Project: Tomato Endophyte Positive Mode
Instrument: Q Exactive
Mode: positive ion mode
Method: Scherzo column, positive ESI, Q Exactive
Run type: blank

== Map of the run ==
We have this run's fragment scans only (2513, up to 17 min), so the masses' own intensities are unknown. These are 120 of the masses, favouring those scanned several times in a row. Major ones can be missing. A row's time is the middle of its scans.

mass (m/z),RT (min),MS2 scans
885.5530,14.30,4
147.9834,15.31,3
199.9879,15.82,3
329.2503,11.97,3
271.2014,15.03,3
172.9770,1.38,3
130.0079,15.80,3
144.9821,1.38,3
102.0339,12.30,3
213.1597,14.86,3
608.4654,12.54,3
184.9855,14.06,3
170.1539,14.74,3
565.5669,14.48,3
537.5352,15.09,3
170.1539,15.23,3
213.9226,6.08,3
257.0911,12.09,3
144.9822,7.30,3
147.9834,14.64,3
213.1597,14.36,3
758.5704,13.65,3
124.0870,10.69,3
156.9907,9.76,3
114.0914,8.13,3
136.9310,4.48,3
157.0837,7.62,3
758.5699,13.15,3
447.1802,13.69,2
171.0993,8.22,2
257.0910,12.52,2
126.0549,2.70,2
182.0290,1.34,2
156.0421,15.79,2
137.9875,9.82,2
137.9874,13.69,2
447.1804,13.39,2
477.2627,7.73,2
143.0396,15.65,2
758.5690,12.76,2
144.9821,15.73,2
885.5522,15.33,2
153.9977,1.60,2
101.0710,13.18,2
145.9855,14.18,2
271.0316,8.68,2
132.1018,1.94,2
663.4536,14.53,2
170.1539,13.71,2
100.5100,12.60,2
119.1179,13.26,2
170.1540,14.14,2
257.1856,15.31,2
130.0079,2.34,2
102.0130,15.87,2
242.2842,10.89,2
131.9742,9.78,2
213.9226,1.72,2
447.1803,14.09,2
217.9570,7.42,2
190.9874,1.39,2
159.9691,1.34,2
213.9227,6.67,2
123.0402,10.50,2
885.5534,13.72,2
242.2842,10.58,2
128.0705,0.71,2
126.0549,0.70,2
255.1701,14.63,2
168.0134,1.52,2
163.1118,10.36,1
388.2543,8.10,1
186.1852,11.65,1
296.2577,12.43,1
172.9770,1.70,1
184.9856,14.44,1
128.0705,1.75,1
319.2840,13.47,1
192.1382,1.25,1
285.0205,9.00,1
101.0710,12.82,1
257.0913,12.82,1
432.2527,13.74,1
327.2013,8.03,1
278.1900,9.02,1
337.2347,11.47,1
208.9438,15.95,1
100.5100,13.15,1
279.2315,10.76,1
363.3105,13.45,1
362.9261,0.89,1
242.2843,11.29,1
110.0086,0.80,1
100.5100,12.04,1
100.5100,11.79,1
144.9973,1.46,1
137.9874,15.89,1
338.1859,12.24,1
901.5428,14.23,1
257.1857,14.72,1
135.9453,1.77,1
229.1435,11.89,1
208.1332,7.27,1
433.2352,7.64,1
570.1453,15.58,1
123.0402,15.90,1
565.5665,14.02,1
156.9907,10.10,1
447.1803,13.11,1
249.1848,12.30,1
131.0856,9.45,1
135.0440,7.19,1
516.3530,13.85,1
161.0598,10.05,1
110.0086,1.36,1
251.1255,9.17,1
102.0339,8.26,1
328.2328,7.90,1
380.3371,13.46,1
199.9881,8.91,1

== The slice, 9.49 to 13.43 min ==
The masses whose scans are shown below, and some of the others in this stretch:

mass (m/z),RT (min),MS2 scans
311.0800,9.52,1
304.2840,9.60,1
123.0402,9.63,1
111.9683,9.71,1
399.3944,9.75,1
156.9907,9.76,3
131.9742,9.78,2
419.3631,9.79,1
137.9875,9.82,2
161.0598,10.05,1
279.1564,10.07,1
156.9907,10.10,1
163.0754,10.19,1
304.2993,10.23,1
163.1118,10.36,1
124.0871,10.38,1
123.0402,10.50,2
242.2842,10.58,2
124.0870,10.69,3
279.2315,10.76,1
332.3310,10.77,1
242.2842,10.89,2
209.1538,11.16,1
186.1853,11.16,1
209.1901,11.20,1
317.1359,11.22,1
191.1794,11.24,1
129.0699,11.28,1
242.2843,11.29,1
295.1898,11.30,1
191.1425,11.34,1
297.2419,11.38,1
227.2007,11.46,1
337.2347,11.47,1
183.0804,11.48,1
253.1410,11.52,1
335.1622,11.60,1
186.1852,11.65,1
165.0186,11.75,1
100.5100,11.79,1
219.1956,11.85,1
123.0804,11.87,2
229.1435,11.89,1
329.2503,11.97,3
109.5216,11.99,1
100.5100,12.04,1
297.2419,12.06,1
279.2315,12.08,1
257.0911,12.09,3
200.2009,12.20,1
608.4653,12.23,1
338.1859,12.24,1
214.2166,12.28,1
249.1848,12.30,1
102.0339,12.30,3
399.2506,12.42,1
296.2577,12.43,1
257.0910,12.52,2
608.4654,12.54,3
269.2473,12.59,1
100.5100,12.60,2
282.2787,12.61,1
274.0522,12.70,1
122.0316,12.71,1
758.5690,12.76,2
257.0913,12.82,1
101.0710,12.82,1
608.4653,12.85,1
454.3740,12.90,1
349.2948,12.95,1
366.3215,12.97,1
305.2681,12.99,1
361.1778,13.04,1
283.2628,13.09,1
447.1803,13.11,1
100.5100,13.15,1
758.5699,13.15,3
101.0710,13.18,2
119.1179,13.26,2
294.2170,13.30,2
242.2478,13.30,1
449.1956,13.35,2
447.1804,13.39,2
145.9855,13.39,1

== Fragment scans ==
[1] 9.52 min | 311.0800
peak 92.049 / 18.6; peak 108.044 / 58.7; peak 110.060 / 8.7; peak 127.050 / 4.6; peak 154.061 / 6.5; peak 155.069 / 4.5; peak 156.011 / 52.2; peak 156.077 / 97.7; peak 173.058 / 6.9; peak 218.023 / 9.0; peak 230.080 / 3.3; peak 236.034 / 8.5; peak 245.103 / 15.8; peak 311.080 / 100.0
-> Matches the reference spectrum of Sulfadimethoxine. Formula C12H14N4O4S, ion [M+H]+, structure c1cc(N)ccc1S(=O)(=O)Nc1cc(OC)nc(OC)n1. Alternative with the same formula: Sulfadoxine (COc1ncnc(NS(=O)(=O)c2ccc(N)cc2)c1OC).
Peak formulas, by exact mass:
- 311.080 precursor
- 245.103 C12H13N4O2+ loss of H2O2S
- 218.023 C6H8N3O4S+ loss of C6H7N
- 156.077 C6H10N3O2+
- 156.011 C6H6NO2S+
- 155.069 C8H11O3+
- 154.061 C6H8N3O2+
- 127.050 C5H7N2O2+
- 110.060 C6H8NO+
- 108.044 C6H6NO+
- 92.049 C6H6N+

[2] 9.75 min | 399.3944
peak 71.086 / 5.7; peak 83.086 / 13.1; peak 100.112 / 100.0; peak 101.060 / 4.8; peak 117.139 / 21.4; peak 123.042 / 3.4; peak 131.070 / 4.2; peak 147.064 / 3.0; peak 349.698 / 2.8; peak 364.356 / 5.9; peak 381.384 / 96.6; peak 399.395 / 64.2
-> Likely formula C24H50N2O2 ([M+H]+, ion C24H51N2O2+). (p = 0.99). Class: Fatty Acyls.
Peak formulas, by exact mass:
- 399.395 precursor
- 381.384 C24H49N2O+ loss of H2O
- 117.139 C6H17N2+
- 101.060 C5H9O2+
- 100.112 C6H14N+
- 83.086 C6H11+
- 71.086 C5H11+

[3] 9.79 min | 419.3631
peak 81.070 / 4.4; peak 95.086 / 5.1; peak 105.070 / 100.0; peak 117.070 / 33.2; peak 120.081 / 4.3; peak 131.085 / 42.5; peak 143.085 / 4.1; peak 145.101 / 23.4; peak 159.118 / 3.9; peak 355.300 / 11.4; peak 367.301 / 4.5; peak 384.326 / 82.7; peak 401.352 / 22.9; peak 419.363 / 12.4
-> Likely formula C26H46N2O2 ([M+H]+, ion C26H47N2O2+). (p = 0.85).
Peak formulas, by exact mass:
- 419.363 precursor
- 401.352 C26H45N2O+ loss of H2O
- 384.326 C26H42NO+ loss of H2O + NH3
- 355.300 C25H39O+
- 145.101 C11H13+
- 143.085 C11H11+
- 131.085 C10H11+
- 120.081 C8H10N+
- 117.070 C9H9+
- 105.070 C8H9+
- 95.086 C7H11+
- 81.070 C6H9+

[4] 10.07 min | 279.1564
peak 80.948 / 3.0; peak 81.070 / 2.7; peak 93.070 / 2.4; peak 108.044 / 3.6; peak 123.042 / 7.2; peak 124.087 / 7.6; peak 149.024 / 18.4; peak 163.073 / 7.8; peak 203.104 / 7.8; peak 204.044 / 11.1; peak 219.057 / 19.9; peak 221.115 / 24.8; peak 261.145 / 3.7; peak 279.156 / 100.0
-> Likely formula C14H24O4 ([M+Na]+, ion C14H24NaO4+). (p = 0.95).
Peak formulas, by exact mass:
- 279.156 precursor
- 261.145 C14H22NaO3+ loss of H2O
- 221.115 C11H18NaO3+ loss of C3H6O
- 203.104 C11H16NaO2+ loss of C3H8O2
- 163.073 C8H12NaO2+
- 123.042 C5H8NaO2+
- 93.070 C7H9+
- 81.070 C6H9+

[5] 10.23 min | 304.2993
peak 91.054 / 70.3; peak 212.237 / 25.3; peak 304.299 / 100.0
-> Ion formula C21H38N+; adduct and structure open. (p = 0.98). Class: Benzene and substituted derivatives.
Peak formulas, by exact mass:
- 304.299 precursor
- 212.237 C14H30N+ loss of C7H8
- 91.054 C7H7+

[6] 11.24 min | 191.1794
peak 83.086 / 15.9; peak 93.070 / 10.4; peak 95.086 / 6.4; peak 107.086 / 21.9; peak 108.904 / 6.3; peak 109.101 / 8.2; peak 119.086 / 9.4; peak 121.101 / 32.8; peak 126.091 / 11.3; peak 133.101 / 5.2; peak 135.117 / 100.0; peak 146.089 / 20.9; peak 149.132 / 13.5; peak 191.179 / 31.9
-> Ion formula C14H23+; adduct and structure open. (p = 1.00).
Peak formulas, by exact mass:
- 191.179 precursor
- 149.132 C11H17+ loss of C3H6
- 135.117 C10H15+ loss of C4H8
- 133.101 C10H13+ loss of C4H10
- 121.101 C9H13+ loss of C5H10
- 119.086 C9H11+ loss of C5H12
- 109.101 C8H13+ loss of C6H10
- 107.086 C8H11+ loss of C6H12
- 95.086 C7H11+ loss of C7H12
- 93.070 C7H9+ loss of C7H14
- 83.086 C6H11+

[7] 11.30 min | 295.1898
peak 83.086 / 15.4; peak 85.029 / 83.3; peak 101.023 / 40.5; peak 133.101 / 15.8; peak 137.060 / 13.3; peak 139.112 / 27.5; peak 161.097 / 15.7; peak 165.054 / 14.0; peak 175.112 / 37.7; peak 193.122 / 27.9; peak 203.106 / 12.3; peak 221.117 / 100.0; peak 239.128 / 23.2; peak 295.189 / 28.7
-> Likely formula C17H26O4 ([M+H]+, ion C17H27O4+). (p = 0.86).
Peak formulas, by exact mass:
- 295.189 precursor
- 239.128 C13H19O4+ loss of C4H8
- 221.117 C13H17O3+ loss of C4H10O
- 193.122 C12H17O2+
- 175.112 C12H15O+
- 165.054 C9H9O3+
- 161.097 C11H13O+
- 139.112 C9H15O+
- 137.060 C8H9O2+
- 133.101 C10H13+
- 101.023 C4H5O3+
- 85.029 C4H5O2+
- 83.086 C6H11+

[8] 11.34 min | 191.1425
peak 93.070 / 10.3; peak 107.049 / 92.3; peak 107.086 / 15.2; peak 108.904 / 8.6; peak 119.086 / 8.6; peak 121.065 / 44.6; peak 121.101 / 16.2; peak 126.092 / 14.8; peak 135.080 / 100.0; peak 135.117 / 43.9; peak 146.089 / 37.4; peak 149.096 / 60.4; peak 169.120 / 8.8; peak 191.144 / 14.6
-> Ion formula C13H19O+; adduct and structure open. (p = 1.00).
Peak formulas, by exact mass:
- 191.144 precursor
- 149.096 C10H13O+ loss of C3H6
- 135.117 C10H15+ loss of C3H4O
- 135.080 C9H11O+ loss of C4H8
- 121.101 C9H13+ loss of C4H6O
- 121.065 C8H9O+ loss of C5H10
- 119.086 C9H11+ loss of C4H8O
- 107.086 C8H11+ loss of C5H8O
- 107.049 C7H7O+ loss of C6H12
- 93.070 C7H9+ loss of C6H10O

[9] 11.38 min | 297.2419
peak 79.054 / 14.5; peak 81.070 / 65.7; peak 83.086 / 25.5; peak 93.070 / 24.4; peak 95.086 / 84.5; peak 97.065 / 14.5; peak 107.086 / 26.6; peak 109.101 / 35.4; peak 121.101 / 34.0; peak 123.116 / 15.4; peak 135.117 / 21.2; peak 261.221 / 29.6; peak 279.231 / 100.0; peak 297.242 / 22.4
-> Ion formula C18H33O3+; adduct and structure open. (p = 1.00).
Peak formulas, by exact mass:
- 297.242 precursor
- 279.231 C18H31O2+ loss of H2O
- 261.221 C18H29O+ loss of 2 H2O
- 135.117 C10H15+
- 123.116 C9H15+
- 121.101 C9H13+
- 109.101 C8H13+
- 107.086 C8H11+
- 97.065 C6H9O+
- 95.086 C7H11+
- 93.070 C7H9+
- 83.086 C6H11+
- 81.070 C6H9+
- 79.054 C6H7+

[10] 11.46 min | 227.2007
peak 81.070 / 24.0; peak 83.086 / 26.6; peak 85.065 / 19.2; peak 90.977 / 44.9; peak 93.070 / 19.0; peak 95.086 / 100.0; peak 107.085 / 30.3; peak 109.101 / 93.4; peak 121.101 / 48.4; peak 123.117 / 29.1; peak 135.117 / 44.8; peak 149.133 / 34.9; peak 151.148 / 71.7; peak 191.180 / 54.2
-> Likely formula C14H26O2 ([M+H]+, ion C14H27O2+). (p = 0.94).
Peak formulas, by exact mass:
- 191.180 C14H23+ loss of 2 H2O
- 151.148 C11H19+ loss of C3H8O2
- 149.133 C11H17+
- 123.117 C9H15+
- 121.101 C9H13+
- 109.101 C8H13+
- 107.085 C8H11+
- 95.086 C7H11+
- 93.070 C7H9+
- 85.065 C5H9O+
- 83.086 C6H11+
- 81.070 C6H9+

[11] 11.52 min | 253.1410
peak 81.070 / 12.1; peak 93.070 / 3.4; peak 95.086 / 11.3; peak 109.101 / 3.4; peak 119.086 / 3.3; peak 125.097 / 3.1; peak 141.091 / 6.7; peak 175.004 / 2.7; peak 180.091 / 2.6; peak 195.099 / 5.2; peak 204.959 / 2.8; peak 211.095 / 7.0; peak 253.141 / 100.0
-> Likely formula C12H22O4 ([M+Na]+, ion C12H22NaO4+). (p = 0.99).
Peak formulas, by exact mass:
- 253.141 precursor
- 211.095 C9H16NaO4+ loss of C3H6
- 195.099 C9H16NaO3+ loss of C3H6O
- 141.091 C8H13O2+
- 125.097 C8H13O+
- 119.086 C9H11+
- 109.101 C8H13+
- 95.086 C7H11+
- 93.070 C7H9+
- 81.070 C6H9+
Structure candidates for C12H22O4 [M+Na]+, most likely first:
- Dodecanedioic acid, O=C(O)CCCCCCCCCCC(=O)O (0.24)
- not listed (0.76)

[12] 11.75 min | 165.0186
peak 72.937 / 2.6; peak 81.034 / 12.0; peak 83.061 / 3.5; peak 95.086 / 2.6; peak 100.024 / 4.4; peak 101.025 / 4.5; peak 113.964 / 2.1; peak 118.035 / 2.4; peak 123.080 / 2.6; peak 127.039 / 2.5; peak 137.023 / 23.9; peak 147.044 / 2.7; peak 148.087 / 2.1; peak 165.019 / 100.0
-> Ion formula C8H5O4+; adduct and structure open. (p = 0.98).
Peak formulas, by exact mass:
- 165.019 precursor
- 137.023 C7H5O3+ loss of CO
- 81.034 C5H5O+ loss of C3O3

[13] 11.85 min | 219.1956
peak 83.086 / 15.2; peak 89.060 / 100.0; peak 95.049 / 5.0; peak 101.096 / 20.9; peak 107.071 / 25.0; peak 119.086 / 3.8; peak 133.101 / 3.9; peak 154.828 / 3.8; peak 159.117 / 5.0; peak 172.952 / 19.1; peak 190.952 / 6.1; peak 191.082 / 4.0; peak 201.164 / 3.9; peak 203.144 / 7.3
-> Likely formula C12H26O3 ([M+H]+, ion C12H27O3+). (p = 0.95).
Peak formulas, by exact mass:
- 107.071 C4H11O3+
- 101.096 C6H13O+
- 83.086 C6H11+

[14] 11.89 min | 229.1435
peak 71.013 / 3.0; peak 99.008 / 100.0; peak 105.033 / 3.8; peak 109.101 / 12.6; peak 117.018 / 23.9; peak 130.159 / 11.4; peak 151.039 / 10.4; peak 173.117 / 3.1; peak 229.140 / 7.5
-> Likely formula C12H20O4 ([M+H]+, ion C12H21O4+). (p = 0.97).
Peak formulas, by exact mass:
- 117.018 C4H5O4+
- 109.101 C8H13+
- 99.008 C4H3O3+
Structure candidates for C12H20O4 [M+H]+, most likely first:
- Dibutyl maleate, CCCCOC(=O)C=CC(=O)OCCCC (0.10)
- bis(2-methylpropyl) (E)-but-2-enedioate, CC(C)COC(=O)C=CC(=O)OCC(C)C (0.10)
- bis(2-methylpropyl) 2-methylidenepropanedioate, C=C(C(=O)OCC(C)C)C(=O)OCC(C)C (0.05)
- not listed (0.75)

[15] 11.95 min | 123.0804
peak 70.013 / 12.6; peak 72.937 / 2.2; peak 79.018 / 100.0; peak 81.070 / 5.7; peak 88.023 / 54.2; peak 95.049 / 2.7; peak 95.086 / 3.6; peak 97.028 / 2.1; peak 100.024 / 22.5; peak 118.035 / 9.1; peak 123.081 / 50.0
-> Likely formula C8H10O ([M+H]+, ion C8H11O+). (p = 0.96). Class: Benzene and substituted derivatives.
Peak formulas, by exact mass:
- 123.081 precursor
- 81.070 C6H9+ loss of C2H2O
- 79.018 C5H3O+ loss of C3H8
Structure candidates for C8H10O [M+H]+, most likely first:
- 4-Methylbenzyl alcohol, Cc1ccc(CO)cc1 (0.09)
- Benzyl methyl ether, COCc1ccccc1 (0.06)
- 1-Phenylethanol, CC(O)c1ccccc1 (0.05)
- 2-Methylbenzyl alcohol, Cc1ccccc1CO (0.05)
- 2-Phenylethanol, OCCc1ccccc1 (0.04)
- not listed (0.71)

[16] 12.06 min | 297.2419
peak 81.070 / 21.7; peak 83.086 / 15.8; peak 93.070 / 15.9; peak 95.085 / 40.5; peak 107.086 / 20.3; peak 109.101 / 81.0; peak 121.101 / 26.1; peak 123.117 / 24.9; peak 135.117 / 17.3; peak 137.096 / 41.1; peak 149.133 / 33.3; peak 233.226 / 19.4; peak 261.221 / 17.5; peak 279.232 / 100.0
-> Ion formula C18H33O3+; adduct and structure open. (p = 1.00).
Peak formulas, by exact mass:
- 279.232 C18H31O2+ loss of H2O
- 261.221 C18H29O+ loss of 2 H2O
- 233.226 C17H29+ loss of CH2O2 + H2O
- 149.133 C11H17+
- 137.096 C9H13O+
- 135.117 C10H15+
- 123.117 C9H15+
- 121.101 C9H13+
- 109.101 C8H13+
- 107.086 C8H11+
- 95.085 C7H11+
- 93.070 C7H9+
- 83.086 C6H11+
- 81.070 C6H9+

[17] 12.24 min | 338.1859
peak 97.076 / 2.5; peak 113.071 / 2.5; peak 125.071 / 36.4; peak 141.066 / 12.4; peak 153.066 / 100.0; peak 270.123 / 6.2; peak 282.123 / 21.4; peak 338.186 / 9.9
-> Likely formula C20H23N3O2 ([M+H]+, ion C20H24N3O2+). (p = 0.79).
Peak formulas, by exact mass:
- 338.186 precursor
- 282.123 C16H16N3O2+ loss of C4H8
- 270.123 C15H16N3O2+ loss of C5H8
- 153.066 C7H9N2O2+
- 141.066 C6H9N2O2+
- 125.071 C6H9N2O+
Structure candidates for C20H23N3O2 [M+H]+, most likely first:
- Astepyrazinol A, COc1nc(C)c(=O)[nH]c1Cc1c[nH]c2c(CC=C(C)C)cccc12 (0.50)
- not listed (0.50)

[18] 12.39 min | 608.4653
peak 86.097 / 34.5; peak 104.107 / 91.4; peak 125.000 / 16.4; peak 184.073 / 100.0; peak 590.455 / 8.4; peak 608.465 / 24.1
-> LPC 24:0, C32H66NO7P, [M+H]+; lysophosphatidylcholine by its class-specific fragments.
Peak formulas, by exact mass:
- 608.465 precursor
- 590.455 C32H65NO6P+ loss of H2O
- 184.073 C5H15NO4P+
- 125.000 C2H6O4P+
- 104.107 C5H14NO+
- 86.097 C5H12N+

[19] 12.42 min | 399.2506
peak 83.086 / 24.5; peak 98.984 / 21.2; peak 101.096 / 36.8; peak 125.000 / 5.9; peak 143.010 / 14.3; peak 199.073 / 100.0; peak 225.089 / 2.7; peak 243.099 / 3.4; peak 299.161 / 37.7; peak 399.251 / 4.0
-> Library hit: Tri(butoxyethyl)phosphate; C18H39O7P; [M+H]+; CCCCOCCOP(=O)(OCCOCCCC)OCCOCCCC. Stereochemistry is not determined.
Peak formulas, by exact mass:
- 399.251 precursor
- 299.161 C12H28O6P+ (piece *OP(=O)(OCCOCCCC)OCCOCCCC)
- 243.099 C8H20O6P+
- 225.089 C8H18O5P+
- 199.073 C6H16O5P+
- 143.010 C2H8O5P+
- 125.000 C2H6O4P+
- 101.096 C6H13O+ (piece *CCOCCCC)
- 98.984 H4O4P+
- 83.086 C6H11+

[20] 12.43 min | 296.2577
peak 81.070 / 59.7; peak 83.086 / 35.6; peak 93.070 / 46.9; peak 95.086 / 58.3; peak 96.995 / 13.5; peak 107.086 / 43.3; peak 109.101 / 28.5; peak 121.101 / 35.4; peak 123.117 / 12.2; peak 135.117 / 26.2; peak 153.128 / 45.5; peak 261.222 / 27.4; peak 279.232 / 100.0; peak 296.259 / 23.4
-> Ion formula C18H34NO2+; adduct and structure open. (p = 0.98).
Peak formulas, by exact mass:
- 296.259 precursor
- 279.232 C18H31O2+ loss of NH3
- 261.222 C18H29O+ loss of H2O + NH3
- 153.128 C10H17O+
- 135.117 C10H15+
- 123.117 C9H15+
- 121.101 C9H13+
- 109.101 C8H13+
- 107.086 C8H11+
- 95.086 C7H11+
- 93.070 C7H9+
- 83.086 C6H11+
- 81.070 C6H9+

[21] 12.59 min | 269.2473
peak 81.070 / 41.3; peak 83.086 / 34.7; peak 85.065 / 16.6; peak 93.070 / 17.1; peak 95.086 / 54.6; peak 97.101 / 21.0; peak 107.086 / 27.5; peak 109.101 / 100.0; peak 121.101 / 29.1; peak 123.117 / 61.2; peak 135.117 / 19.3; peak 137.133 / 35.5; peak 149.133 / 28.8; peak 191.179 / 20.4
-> Likely formula C17H32O2 ([M+H]+, ion C17H33O2+). (p = 0.84).
Peak formulas, by exact mass:
- 191.179 C14H23+
- 137.133 C10H17+
- 135.117 C10H15+
- 123.117 C9H15+
- 121.101 C9H13+
- 109.101 C8H13+
- 107.086 C8H11+
- 97.101 C7H13+
- 95.086 C7H11+
- 93.070 C7H9+
- 85.065 C5H9O+
- 83.086 C6H11+
- 81.070 C6H9+
Structure candidates for C17H32O2 [M+H]+, most likely first:
- CC(O)CC1C(C)(O)CCC2C(C)(C)CCCC21C (0.16)
- not listed (0.84)

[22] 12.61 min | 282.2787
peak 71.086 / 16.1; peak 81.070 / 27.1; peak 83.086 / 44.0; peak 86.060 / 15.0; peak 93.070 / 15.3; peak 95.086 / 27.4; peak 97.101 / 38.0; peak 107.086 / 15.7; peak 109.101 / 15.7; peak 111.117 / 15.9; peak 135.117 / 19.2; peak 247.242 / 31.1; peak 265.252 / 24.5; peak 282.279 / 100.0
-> Tentatively the lipid FA 18:1 amide (C18H35NO, [M+H]+). (p = 0.50).
Peak formulas, by exact mass:
- 282.279 precursor
- 265.252 C18H33O+ loss of NH3
- 247.242 C18H31+ loss of H2O + NH3
- 135.117 C10H15+
- 111.117 C8H15+
- 109.101 C8H13+
- 107.086 C8H11+
- 97.101 C7H13+
- 95.086 C7H11+
- 93.070 C7H9+
- 86.060 C4H8NO+
- 83.086 C6H11+
- 81.070 C6H9+
- 71.086 C5H11+

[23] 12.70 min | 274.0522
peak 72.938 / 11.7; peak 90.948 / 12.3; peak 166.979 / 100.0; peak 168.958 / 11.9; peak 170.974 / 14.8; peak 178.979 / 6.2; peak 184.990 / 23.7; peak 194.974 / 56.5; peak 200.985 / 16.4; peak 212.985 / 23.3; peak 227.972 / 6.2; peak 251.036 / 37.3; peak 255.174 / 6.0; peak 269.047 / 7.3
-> Likely inorganic or metal-containing ion. (p = 0.80)

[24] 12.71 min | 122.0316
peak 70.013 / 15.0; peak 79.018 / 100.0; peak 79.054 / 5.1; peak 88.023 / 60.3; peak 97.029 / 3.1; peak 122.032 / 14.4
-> No annotation.

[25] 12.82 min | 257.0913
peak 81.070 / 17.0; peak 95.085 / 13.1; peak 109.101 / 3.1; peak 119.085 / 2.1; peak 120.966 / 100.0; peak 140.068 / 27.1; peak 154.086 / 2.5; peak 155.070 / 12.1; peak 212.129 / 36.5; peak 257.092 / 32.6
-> Ion formula probably C10H19NaO4P+. Some main peaks are unassigned, so the spectrum may be mixed.

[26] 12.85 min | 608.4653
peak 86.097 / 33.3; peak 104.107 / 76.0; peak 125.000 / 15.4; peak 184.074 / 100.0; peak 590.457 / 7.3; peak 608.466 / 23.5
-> Fragments are those of a lysophosphatidylcholine. Mass fits LPC 24:0, C32H66NO7P, as [M+H]+.
Peak formulas, by exact mass:
- 608.466 precursor
- 184.074 C5H15NO4P+
- 125.000 C2H6O4P+
- 104.107 C5H14NO+
- 86.097 C5H12N+

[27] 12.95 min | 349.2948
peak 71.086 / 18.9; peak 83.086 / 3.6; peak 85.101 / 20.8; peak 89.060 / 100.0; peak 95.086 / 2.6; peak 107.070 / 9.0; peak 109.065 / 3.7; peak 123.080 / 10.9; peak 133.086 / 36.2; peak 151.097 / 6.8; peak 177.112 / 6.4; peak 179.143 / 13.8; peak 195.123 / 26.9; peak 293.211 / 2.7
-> Likely formula C19H40O5 ([M+H]+, ion C19H41O5+). (p = 0.97). Class: Organooxygen compounds.
Peak formulas, by exact mass:
- 195.123 C8H19O5+
- 179.143 C12H19O+
- 151.097 C6H15O4+
- 123.080 C8H11O+
- 107.070 C4H11O3+
- 85.101 C6H13+
- 71.086 C5H11+

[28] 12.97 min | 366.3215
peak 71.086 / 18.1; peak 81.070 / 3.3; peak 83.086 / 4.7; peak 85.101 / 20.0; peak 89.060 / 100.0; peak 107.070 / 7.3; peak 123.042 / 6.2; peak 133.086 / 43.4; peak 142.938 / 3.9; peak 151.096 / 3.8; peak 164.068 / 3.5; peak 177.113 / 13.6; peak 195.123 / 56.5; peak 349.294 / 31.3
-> Comes out with scan 27, and the two masses fit one molecule, C19H40O5, as [M+H]+ there and [M+NH4]+ here. The ion is then C19H44NO5+.
Peak formulas, by exact mass:
- 349.294 C19H41O5+ loss of NH3
- 195.123 C8H19O5+
- 107.070 C4H11O3+
- 85.101 C6H13+
- 83.086 C6H11+
- 71.086 C5H11+
Structure candidates for C19H40O5 [M+NH4]+, most likely first:
- 2-[2-[2-(2-undecoxyethoxy)ethoxy]ethoxy]ethanol, CCCCCCCCCCCOCCOCCOCCOCCO (0.49)
- not listed (0.51)

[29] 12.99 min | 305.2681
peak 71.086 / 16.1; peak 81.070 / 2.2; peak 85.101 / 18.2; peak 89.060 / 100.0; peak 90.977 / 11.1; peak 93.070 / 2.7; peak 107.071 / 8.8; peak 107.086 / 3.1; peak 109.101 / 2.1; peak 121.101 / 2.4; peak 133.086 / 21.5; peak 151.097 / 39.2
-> [M+H]+ of C17H36O4; a weak lead is 2-[2-(2-undecoxyethoxy)ethoxy]ethanol, CCCCCCCCCCCOCCOCCOCCO or something close to it. (p = 0.69). Class: Organooxygen compounds.
Peak formulas, by exact mass:
- 151.097 C6H15O4+
- 107.071 C4H11O3+
- 85.101 C6H13+
- 71.086 C5H11+

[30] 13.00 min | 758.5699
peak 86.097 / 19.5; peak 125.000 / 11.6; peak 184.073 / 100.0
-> phosphatidylcholine; PC 34:2; C42H80NO8P; [M+H]+. Sum composition; the individual chains are not resolved.
Peak formulas, by exact mass:
- 184.073 C5H15NO4P+
- 125.000 C2H6O4P+
- 86.097 C5H12N+

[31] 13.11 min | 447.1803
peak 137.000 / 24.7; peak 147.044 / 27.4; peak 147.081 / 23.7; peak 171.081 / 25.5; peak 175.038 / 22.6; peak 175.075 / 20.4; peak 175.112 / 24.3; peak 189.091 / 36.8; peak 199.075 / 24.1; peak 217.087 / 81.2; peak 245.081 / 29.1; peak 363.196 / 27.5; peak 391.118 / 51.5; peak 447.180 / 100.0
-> Likely formula C27H26O6 ([M+H]+, ion C27H27O6+). (p = 0.91).
Peak formulas, by exact mass:
- 447.180 precursor
- 391.118 C23H19O6+ loss of C4H8
- 363.196 C24H27O3+ loss of C3O3
- 245.081 C14H13O4+
- 217.087 C13H13O3+
- 199.075 C13H11O2+
- 189.091 C12H13O2+
- 175.112 C12H15O+
- 175.075 C11H11O2+
- 175.038 C10H7O3+
- 171.081 C12H11O+
- 147.081 C10H11O+
- 147.044 C9H7O2+
Structure candidates for C27H26O6 [M+H]+, most likely first:
- Aspulvinone B1, CC(C)=CCc1cc(C=C2OC(=O)C(c3cc4c(cc3O)OC(C)(C)C=C4)=C2O)ccc1O (0.26)
- CC1(C)C=Cc2cc(C3=C(O)C(=Cc4ccc5c(c4)CCC(C)(C)O5)OC3=O)c(O)cc2O1 (in silico) (0.06)
- not listed (0.68)

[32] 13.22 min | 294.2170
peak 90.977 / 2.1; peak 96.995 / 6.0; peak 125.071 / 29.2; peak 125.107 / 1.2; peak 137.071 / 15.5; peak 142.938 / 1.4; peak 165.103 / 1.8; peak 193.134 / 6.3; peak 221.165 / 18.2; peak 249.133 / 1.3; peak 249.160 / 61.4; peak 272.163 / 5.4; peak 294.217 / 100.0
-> Mass differences fit C2H7N to 249.160. Formula candidates: C16H28N3O2+, score 0.34.

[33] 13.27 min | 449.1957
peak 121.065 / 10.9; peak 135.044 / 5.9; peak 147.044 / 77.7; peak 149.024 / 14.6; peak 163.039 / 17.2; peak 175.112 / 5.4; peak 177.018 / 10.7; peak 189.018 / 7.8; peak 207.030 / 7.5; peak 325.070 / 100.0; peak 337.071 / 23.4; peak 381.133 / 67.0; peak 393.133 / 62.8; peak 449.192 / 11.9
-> Likely formula C27H28O6 ([M+H]+, ion C27H29O6+). (p = 0.97).
Peak formulas, by exact mass:
- 449.192 precursor
- 393.133 C23H21O6+ loss of C4H8
- 381.133 C22H21O6+ loss of C5H8
- 337.071 C19H13O6+
- 325.070 C18H13O6+
- 207.030 C10H7O5+
- 177.018 C9H5O4+
- 175.112 C12H15O+
- 163.039 C9H7O3+
- 149.024 C8H5O3+
- 147.044 C9H7O2+
- 135.044 C8H7O2+
- 121.065 C8H9O+
Structure candidates for C27H28O6 [M+H]+, most likely first:
- Aspulvinone O, CC(C)=CCc1cc(C=C2OC(=O)C(c3cc(CC=C(C)C)c(O)cc3O)=C2O)ccc1O (0.26)
- CC(C)=CCc1cc(C=C2OC(=O)C(c3cc4c(cc3O)OC(C)(C)CC4)=C2O)ccc1O (0.03)
- CC(C)=CCc1cc(C2=C(O)C(=Cc3cc(CC=C(C)C)c(O)cc3O)OC2=O)ccc1O (in silico) (0.03)
- not listed (0.68)

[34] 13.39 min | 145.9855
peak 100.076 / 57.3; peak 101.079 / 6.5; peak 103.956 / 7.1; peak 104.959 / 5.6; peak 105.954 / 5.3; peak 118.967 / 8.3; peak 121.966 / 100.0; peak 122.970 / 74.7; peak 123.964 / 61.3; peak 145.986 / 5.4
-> Likely inorganic or metal-containing ion. (p = 0.80)

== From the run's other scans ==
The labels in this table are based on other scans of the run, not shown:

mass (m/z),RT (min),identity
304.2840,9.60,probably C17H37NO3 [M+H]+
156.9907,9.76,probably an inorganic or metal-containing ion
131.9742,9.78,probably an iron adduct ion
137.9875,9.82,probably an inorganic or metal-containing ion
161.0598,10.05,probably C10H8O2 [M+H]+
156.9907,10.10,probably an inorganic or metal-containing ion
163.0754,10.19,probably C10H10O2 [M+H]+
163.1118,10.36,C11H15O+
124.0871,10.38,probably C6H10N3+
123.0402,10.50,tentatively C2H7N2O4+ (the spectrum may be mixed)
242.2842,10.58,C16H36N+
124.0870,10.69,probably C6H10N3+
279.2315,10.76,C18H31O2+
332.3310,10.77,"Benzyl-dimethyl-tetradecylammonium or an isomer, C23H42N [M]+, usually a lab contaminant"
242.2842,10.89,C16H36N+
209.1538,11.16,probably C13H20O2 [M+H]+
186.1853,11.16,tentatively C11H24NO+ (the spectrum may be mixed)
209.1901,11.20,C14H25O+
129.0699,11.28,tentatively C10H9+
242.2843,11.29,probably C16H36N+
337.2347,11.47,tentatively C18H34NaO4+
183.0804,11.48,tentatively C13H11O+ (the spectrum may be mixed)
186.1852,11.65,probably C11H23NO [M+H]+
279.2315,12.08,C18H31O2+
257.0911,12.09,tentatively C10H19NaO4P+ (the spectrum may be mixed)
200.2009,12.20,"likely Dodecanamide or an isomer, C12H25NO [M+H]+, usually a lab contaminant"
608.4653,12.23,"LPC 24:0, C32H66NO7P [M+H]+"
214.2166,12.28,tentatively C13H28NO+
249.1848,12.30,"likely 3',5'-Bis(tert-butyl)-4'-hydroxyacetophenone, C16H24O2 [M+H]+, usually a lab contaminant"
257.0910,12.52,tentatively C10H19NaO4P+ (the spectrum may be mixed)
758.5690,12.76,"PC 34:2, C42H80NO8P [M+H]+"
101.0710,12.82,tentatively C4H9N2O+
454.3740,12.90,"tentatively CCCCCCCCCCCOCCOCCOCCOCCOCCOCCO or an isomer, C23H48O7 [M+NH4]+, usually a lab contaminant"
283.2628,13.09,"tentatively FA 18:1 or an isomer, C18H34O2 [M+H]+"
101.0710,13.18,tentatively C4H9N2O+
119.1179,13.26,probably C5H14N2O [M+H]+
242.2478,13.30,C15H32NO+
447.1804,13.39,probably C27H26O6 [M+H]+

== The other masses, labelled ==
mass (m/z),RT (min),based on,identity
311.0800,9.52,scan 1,"putatively Sulfadimethoxine or an isomer, C12H14N4O4S [M+H]+, often an added standard"
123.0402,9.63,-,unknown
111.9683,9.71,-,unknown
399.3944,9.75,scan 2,probably C24H50N2O2 [M+H]+
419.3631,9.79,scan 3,probably C26H46N2O2 [M+H]+
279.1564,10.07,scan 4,probably C14H24O4 [M+Na]+
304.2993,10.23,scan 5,C21H38N+
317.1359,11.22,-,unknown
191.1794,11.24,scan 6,C14H23+
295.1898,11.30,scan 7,probably C17H26O4 [M+H]+
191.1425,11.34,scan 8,C13H19O+
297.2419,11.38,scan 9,C18H33O3+
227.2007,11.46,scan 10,probably C14H26O2 [M+H]+
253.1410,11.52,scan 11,probably C12H22O4 [M+Na]+
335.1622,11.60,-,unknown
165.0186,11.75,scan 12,C8H5O4+
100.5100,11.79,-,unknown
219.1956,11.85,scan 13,probably C12H26O3 [M+H]+
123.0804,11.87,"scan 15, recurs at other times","probably C8H10O [M+H]+ (perhaps background, or a peak's tail)"
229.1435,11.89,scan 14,probably C12H20O4 [M+H]+
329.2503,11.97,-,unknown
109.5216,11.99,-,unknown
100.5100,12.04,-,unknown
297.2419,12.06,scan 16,C18H33O3+
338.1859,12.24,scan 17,probably C20H23N3O2 [M+H]+
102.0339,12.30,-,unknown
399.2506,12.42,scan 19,"putatively Tri(butoxyethyl)phosphate, C18H39O7P [M+H]+, usually a lab contaminant"
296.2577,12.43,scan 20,C18H34NO2+
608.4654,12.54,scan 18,"LPC 24:0, C32H66NO7P [M+H]+"
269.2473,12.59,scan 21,probably C17H32O2 [M+H]+
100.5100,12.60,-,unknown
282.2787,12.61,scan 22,"tentatively FA 18:1 amide, C18H35NO [M+H]+, usually a lab contaminant"
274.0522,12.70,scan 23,probably an inorganic or metal-containing ion
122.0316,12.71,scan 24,unknown
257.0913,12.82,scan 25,tentatively C10H19NaO4P+ (the spectrum may be mixed)
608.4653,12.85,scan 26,"LPC 24:0, C32H66NO7P [M+H]+"
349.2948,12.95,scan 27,probably C19H40O5 [M+H]+
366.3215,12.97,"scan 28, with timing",probably [M+NH4]+ of the molecule that gives 349.2948 (C19H40O5)
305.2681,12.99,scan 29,"tentatively 2-[2-(2-undecoxyethoxy)ethoxy]ethanol or an isomer, C17H36O4 [M+H]+, usually a lab contaminant"
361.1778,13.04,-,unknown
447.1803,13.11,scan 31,probably C27H26O6 [M+H]+
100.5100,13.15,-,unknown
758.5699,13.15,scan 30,"PC 34:2, C42H80NO8P [M+H]+"
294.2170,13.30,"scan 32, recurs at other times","unknown (perhaps background, or a peak's tail)"
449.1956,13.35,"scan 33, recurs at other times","probably C27H28O6 [M+H]+ (perhaps background, or a peak's tail)"
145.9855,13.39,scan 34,probably an inorganic or metal-containing ion

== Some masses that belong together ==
- At 12.95 min, 2 masses probably come from one molecule, C19H40O5: 349.2948 [M+H]+ and 366.3215 [M+NH4]+.